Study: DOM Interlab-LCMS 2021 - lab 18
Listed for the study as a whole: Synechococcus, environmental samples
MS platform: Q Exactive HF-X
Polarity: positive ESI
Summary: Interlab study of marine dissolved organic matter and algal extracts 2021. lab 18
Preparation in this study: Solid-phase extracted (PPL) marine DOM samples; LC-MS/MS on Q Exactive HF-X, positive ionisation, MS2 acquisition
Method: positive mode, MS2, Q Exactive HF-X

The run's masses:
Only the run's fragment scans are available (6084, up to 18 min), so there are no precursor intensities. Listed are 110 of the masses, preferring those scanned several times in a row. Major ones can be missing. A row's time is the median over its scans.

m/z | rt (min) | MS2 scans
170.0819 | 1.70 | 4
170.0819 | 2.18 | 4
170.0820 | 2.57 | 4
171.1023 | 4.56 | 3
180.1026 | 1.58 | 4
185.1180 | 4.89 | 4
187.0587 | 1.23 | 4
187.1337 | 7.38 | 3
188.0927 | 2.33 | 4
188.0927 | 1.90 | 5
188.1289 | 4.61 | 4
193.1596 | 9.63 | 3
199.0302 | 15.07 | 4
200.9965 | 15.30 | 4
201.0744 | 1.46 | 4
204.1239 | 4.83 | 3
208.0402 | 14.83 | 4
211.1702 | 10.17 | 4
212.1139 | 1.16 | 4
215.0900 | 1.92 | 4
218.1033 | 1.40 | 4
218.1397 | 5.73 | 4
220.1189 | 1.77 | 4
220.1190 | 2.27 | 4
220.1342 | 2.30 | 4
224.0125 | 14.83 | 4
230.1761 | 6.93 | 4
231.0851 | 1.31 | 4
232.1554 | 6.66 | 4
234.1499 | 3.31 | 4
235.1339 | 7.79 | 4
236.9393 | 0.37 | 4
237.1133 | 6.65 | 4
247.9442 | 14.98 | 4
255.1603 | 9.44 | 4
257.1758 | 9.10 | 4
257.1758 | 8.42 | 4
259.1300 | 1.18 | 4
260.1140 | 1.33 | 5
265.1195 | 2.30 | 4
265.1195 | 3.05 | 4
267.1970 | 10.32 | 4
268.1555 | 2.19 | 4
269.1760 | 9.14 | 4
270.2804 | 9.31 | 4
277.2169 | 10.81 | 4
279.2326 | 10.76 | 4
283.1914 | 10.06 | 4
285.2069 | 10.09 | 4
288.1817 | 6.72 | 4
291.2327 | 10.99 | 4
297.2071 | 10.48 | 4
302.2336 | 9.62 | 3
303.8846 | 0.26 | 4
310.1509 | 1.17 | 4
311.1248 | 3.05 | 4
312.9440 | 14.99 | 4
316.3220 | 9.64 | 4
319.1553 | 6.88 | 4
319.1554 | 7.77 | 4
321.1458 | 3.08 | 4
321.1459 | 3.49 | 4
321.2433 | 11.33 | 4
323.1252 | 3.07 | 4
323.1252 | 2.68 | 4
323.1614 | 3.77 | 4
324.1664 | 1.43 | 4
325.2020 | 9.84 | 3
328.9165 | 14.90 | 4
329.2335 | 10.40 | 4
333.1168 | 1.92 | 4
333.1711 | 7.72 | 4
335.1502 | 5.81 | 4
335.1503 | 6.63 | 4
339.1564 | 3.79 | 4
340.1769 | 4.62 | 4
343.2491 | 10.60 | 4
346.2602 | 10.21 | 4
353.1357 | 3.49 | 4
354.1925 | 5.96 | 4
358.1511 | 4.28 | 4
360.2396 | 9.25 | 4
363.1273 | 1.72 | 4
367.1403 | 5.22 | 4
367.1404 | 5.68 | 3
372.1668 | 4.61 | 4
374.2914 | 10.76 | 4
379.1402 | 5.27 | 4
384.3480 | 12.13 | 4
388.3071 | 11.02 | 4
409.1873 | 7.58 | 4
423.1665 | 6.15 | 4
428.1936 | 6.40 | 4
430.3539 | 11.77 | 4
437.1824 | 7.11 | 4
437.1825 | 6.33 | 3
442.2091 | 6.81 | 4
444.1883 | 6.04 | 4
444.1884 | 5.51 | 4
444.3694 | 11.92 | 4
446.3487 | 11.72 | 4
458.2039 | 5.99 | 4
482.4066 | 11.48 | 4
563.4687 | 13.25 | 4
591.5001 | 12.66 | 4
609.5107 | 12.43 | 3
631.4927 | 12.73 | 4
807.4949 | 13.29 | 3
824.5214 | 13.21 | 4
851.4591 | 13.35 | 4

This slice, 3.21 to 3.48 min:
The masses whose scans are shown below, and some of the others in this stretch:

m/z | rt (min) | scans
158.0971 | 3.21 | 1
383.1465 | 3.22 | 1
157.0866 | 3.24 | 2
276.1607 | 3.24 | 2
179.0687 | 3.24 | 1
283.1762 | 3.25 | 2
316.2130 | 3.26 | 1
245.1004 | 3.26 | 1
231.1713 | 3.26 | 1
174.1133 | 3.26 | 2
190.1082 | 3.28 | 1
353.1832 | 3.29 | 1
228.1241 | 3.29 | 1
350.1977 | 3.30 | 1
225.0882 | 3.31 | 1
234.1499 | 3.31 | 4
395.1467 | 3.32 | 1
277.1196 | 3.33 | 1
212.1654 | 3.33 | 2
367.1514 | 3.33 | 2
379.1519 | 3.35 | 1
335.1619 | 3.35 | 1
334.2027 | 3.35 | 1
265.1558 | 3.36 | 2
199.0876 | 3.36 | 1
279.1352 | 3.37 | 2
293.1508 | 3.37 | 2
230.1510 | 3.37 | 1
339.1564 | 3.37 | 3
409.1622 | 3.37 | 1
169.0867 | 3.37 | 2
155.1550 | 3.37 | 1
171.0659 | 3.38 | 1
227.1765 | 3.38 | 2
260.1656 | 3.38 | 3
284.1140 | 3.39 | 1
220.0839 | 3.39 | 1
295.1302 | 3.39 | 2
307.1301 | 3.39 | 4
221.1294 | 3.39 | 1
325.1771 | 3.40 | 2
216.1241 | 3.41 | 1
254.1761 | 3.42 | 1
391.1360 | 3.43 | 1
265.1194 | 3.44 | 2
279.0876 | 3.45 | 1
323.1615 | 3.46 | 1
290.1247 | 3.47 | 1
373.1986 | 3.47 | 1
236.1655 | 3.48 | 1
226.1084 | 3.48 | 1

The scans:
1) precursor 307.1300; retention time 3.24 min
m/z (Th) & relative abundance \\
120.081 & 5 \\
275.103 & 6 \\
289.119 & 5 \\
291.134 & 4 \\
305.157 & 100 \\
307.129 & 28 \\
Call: Tentative composition C15H19N2O5+. This scan alone may not settle the call.

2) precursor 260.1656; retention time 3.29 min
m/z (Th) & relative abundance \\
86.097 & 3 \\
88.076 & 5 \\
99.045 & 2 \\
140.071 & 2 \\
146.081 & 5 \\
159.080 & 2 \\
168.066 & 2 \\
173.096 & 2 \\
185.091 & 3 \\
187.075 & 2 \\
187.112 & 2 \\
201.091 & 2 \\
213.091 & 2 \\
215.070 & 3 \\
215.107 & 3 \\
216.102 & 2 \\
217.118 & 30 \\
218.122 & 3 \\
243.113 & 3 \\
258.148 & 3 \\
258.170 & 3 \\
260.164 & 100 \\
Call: Assigned product ions: 215.107 C14H15O2+, 88.076 C4H10NO+. Tentative composition C16H22NO2+.

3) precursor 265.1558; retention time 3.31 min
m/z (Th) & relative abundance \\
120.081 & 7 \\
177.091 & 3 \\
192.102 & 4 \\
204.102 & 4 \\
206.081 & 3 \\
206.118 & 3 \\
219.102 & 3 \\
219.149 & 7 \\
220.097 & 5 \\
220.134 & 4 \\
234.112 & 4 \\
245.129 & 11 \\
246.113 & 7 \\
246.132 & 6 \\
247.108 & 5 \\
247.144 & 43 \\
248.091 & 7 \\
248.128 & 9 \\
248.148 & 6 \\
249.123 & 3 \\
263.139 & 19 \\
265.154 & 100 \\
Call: Assigned ions: 248.128 C14H18NO3+, 247.144 C14H19N2O2+, 219.149 C13H19N2O+, 120.081 C8H10N+. Ion formula C14H21N2O3+; adduct and structure open.

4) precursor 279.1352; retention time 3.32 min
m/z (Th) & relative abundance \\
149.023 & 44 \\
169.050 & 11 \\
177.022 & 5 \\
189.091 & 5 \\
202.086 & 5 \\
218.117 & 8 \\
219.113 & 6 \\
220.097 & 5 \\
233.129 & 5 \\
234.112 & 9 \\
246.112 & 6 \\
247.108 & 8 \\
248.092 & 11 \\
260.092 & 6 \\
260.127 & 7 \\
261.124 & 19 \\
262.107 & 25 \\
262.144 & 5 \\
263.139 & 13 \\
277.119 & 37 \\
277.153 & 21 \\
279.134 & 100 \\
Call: Peaks explained: 262.107 C14H16NO4+, 261.124 C14H17N2O3+, 248.092 C13H14NO4+, 149.023 C8H5O3+. Ion formula C14H19N2O4+; adduct and structure open.

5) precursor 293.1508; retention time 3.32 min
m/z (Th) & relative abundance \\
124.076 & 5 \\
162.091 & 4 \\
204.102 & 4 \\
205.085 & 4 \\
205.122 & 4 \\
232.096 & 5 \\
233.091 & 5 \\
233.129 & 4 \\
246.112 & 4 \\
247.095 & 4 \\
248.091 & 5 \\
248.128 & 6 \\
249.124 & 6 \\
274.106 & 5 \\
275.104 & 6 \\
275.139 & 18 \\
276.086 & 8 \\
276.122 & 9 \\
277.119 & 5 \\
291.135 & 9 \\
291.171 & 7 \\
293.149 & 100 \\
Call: Losses from the precursor: H2O to 275.139, C2H4O2 to 233.129.

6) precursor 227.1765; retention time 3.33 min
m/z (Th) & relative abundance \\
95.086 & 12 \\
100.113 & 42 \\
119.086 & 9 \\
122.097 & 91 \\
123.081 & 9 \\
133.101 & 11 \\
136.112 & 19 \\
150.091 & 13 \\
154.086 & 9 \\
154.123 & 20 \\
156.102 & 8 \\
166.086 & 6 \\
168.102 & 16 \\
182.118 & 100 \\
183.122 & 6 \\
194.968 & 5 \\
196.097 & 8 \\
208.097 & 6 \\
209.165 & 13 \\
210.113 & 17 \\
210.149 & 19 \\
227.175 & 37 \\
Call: Assigned ions: 182.118 C10H16NO2+, 122.097 C8H12N+, 100.113 C6H14N+. Ion formula C12H23N2O2+; adduct and structure open.

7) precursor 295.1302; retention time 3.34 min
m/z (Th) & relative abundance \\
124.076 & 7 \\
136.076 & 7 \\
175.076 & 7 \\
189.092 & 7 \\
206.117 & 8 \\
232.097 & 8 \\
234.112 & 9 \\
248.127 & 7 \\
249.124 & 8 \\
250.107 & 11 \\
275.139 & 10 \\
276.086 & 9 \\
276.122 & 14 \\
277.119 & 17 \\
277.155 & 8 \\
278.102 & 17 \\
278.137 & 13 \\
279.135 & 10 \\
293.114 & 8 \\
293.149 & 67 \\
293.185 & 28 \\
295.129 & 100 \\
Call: Assigned ions: 278.102 C14H16NO5+, 277.119 C14H17N2O4+, 250.107 C13H16NO4+. Likely formula C14H18N2O5 ([M+H]+, ion C14H19N2O5+).

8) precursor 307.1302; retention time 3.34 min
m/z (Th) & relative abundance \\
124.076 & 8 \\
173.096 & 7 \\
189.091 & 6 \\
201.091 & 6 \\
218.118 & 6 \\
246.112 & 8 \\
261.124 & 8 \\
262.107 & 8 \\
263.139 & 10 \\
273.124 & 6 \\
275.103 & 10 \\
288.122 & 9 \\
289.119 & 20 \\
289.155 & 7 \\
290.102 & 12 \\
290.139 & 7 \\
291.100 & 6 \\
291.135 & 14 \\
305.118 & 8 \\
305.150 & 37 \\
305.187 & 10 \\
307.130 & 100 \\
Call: Peaks explained: 290.102 C15H16NO5+, 289.119 C15H17N2O4+, 263.139 C14H19N2O3+. Tentative composition C15H19N2O5+.

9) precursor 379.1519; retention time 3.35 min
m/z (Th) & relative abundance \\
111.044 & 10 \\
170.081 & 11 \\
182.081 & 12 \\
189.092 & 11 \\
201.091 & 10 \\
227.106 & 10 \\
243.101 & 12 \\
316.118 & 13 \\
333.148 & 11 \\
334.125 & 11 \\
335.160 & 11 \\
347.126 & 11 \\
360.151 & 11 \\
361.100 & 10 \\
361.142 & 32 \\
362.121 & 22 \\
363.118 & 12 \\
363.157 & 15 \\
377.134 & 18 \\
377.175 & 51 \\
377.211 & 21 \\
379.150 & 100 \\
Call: Losses from the precursor: H2O to 361.142, CH4O to 347.126, CO2 to 335.160.

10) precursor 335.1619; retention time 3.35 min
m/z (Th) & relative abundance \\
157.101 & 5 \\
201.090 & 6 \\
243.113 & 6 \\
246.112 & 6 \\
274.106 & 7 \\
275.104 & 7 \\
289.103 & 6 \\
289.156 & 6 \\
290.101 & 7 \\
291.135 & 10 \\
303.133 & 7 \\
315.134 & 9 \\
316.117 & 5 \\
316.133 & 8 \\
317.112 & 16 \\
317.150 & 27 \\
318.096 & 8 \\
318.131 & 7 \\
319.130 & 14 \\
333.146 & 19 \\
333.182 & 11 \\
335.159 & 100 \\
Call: Losses from the precursor: H2O to 317.150, CH2O2 to 289.156. Low-mass fragments fit 157.101 C12H13+.

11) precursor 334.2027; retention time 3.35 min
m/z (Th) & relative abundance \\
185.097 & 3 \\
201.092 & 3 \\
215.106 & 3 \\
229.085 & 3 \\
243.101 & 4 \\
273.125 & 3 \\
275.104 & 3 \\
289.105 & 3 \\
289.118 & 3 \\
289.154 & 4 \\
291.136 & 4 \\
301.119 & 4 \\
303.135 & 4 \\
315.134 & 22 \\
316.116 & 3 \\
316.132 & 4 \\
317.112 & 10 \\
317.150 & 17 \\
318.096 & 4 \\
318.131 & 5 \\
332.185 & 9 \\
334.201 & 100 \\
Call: Peaks explained: 201.092 C13H13O2+, 185.097 C13H13O+. Tentative composition C19H28NO4+.

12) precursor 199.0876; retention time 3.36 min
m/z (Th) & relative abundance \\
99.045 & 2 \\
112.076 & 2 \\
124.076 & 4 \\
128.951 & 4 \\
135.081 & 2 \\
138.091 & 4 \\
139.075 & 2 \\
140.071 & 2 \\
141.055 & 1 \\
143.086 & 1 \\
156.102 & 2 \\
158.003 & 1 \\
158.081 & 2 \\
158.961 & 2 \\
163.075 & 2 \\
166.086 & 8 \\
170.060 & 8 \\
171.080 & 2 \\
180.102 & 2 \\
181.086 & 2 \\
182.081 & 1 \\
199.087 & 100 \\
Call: Tentative composition C12H11N2O+. The call may need more than this one scan.

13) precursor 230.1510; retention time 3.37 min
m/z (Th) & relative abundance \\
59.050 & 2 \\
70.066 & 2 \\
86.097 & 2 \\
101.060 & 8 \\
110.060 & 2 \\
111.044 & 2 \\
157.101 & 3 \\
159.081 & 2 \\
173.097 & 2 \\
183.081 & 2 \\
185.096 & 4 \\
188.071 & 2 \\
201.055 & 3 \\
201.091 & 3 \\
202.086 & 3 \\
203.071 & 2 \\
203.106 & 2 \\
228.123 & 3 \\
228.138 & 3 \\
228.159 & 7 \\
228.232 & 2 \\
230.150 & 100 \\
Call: Low-mass fragments fit 101.060 C5H9O2+, 86.097 C5H12N+, 70.066 C4H8N+, 59.050 C3H7O+. Commonly read as 86.097 (leucine or isoleucine immonium), 70.066 (proline immonium), though other structures fit.

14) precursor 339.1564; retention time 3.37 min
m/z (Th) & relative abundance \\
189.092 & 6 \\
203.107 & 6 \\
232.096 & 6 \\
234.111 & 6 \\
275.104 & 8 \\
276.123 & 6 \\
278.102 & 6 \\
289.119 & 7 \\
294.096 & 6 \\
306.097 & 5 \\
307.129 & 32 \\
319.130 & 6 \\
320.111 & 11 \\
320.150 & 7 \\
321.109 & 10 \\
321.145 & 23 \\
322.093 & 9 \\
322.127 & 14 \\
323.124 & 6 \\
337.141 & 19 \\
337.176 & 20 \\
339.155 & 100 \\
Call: Likely formula C16H19NO6 ([M+NH4]+, ion C16H23N2O6+). This scan alone may not settle the call.

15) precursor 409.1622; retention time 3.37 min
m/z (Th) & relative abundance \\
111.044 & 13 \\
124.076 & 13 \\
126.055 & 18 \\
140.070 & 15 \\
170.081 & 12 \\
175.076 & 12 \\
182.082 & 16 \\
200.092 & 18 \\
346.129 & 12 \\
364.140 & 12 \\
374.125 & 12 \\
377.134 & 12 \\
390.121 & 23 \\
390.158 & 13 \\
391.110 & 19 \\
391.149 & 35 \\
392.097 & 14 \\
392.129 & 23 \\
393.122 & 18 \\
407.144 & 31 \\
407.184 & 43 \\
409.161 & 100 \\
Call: Losses from the precursor: H2O + NH3 to 374.125, CH3NO to 364.140. Low-mass fragments fit 111.044 C6H7O2+.

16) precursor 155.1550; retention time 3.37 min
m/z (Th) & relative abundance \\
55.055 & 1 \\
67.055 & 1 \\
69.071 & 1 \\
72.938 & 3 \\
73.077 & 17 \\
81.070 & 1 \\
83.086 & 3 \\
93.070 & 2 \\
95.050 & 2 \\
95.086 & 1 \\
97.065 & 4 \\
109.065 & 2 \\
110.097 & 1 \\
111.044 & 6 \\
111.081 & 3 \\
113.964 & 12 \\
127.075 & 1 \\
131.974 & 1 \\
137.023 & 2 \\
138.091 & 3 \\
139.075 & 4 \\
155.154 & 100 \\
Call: Fragments: 110.097 C7H12N+, 95.086 C7H11+, 83.086 C6H11+, 73.077 C3H9N2+, 69.071 C5H9+, 55.055 C4H7+. Likely formula C9H18N2 ([M+H]+, ion C9H19N2+).

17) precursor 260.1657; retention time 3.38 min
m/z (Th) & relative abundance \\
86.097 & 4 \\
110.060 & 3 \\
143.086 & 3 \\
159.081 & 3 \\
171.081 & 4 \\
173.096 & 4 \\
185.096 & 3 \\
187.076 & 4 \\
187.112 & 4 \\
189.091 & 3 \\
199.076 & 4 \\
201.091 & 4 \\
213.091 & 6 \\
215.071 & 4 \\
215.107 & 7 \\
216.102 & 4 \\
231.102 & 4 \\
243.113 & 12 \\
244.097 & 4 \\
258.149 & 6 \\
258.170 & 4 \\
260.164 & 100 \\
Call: Tentative composition C16H22NO2+.
Possible structures for C16H21NO2 [M+H]+ (probability): Ramelteon, CCC(=O)NCCC1CCc2ccc3c(c21)CCO3 6% | Cc1c2c(c(C=CCN)c3c1OC(C)C3)OC(C)C2 5% | something else 89%

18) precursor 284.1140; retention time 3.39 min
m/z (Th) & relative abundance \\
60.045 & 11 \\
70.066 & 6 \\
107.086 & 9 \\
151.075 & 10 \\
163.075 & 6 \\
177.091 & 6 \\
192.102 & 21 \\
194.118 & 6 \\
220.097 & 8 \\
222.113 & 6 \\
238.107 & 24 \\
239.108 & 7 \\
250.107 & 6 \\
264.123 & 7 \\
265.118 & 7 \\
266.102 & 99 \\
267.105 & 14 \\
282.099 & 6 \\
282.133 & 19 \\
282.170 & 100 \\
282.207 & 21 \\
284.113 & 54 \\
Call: Peaks explained: 266.102 C13H16NO5+, 238.107 C12H16NO4+, 192.102 C11H14NO2+, 60.045 C2H6NO+. Likely formula C13H17NO6 ([M+H]+, ion C13H18NO6+).

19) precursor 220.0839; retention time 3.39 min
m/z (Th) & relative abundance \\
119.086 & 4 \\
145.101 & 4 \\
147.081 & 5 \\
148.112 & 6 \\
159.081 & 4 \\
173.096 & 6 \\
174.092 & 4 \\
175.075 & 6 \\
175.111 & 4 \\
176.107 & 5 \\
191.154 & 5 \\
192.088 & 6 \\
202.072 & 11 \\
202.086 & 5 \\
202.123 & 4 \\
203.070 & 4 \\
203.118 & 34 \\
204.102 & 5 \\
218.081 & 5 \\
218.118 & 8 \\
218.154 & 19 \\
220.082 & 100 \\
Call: Tentative composition C9H10N5O2+. The call may need more than this one scan.

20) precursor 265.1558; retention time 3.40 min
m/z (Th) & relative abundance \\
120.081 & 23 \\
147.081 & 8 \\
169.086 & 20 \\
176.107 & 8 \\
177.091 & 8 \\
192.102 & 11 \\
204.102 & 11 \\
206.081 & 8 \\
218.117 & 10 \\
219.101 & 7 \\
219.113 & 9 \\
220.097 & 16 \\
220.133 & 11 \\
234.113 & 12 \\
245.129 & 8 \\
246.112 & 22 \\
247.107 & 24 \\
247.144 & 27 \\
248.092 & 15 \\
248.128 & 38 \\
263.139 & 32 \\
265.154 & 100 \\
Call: Fragment formulas: 248.128 C14H18NO3+, 247.144 C14H19N2O2+, 120.081 C8H10N+. Ion formula C14H21N2O3+; adduct and structure open.

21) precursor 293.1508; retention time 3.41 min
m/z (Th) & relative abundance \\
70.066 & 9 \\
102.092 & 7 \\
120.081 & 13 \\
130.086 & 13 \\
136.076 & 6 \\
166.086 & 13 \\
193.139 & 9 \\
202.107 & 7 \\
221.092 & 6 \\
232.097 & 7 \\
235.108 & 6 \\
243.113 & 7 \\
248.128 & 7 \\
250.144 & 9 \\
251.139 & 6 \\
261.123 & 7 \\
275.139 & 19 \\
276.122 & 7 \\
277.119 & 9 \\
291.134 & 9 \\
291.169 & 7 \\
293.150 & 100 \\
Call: Fragments: 277.119 C14H17N2O4+, 275.139 C15H19N2O3+, 250.144 C14H20NO3+, 166.086 C9H12NO2+, 130.086 C6H12NO2+, 120.081 C8H10N+. Ion formula C15H21N2O4+; adduct and structure open.

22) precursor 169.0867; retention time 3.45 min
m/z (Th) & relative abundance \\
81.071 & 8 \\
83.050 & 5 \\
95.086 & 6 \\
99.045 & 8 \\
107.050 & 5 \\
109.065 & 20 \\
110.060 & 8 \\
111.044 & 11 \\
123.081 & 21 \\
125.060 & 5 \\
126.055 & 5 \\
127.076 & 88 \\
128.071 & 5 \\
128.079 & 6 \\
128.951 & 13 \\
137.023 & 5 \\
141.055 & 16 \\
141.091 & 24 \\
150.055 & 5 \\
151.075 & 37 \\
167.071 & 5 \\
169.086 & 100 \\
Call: Ion formula C9H13O3+; adduct and structure open.

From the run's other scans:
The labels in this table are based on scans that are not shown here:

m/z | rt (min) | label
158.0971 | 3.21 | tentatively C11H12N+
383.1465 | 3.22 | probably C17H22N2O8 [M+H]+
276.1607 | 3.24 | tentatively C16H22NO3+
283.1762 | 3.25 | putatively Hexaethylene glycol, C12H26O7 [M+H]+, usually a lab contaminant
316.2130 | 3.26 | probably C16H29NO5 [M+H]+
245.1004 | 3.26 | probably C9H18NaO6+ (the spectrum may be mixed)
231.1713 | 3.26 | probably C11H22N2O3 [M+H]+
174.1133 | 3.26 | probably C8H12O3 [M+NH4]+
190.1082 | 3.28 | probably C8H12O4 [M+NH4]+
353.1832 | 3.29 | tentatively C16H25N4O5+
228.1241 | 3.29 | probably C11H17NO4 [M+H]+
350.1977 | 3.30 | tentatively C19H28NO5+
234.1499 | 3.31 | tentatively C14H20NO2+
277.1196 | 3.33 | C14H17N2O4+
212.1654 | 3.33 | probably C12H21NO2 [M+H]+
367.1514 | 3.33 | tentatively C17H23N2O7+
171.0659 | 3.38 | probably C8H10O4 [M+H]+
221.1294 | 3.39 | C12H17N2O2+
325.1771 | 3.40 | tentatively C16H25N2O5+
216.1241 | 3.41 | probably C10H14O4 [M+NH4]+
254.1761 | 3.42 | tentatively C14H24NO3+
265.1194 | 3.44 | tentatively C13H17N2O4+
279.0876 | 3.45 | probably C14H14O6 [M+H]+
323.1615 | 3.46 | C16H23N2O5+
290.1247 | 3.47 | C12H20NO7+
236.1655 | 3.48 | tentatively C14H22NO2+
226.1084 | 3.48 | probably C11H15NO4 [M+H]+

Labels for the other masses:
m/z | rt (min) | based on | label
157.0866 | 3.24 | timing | probably [M+H]+ of the molecule that gives 174.1133 (C8H12O3)
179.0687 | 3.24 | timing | probably [M+Na]+ of the molecule that gives 174.1133 (C8H12O3)
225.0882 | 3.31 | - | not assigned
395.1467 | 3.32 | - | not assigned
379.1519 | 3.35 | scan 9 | not assigned
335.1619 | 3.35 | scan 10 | not assigned
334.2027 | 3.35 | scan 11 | tentatively C19H28NO4+
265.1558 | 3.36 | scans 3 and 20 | C14H21N2O3+
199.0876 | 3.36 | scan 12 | tentatively C12H11N2O+
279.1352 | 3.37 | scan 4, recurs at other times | C14H19N2O4+ (perhaps background, or a peak's tail)
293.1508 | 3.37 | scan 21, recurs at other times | C15H21N2O4+ (perhaps background, or a peak's tail)
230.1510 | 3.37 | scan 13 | not assigned
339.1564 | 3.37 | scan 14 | probably C16H19NO6 [M+NH4]+
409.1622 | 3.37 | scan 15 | not assigned
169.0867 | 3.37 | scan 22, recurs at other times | C9H13O3+ (perhaps background, or a peak's tail)
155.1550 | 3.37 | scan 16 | probably C9H18N2 [M+H]+
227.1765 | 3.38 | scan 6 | C12H23N2O2+
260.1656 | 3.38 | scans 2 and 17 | tentatively C16H22NO2+
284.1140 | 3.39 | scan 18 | probably C13H17NO6 [M+H]+
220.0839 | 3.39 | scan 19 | tentatively C9H10N5O2+
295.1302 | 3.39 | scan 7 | probably C14H18N2O5 [M+H]+
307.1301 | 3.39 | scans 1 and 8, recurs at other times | tentatively C15H19N2O5+ (perhaps background, or a peak's tail)
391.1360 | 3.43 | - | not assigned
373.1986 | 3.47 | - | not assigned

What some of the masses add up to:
- At 3.26 min, 3 masses probably come from one molecule, C8H12O3: 174.1133 [M+NH4]+, 157.0866 [M+H]+ and 179.0687 [M+Na]+.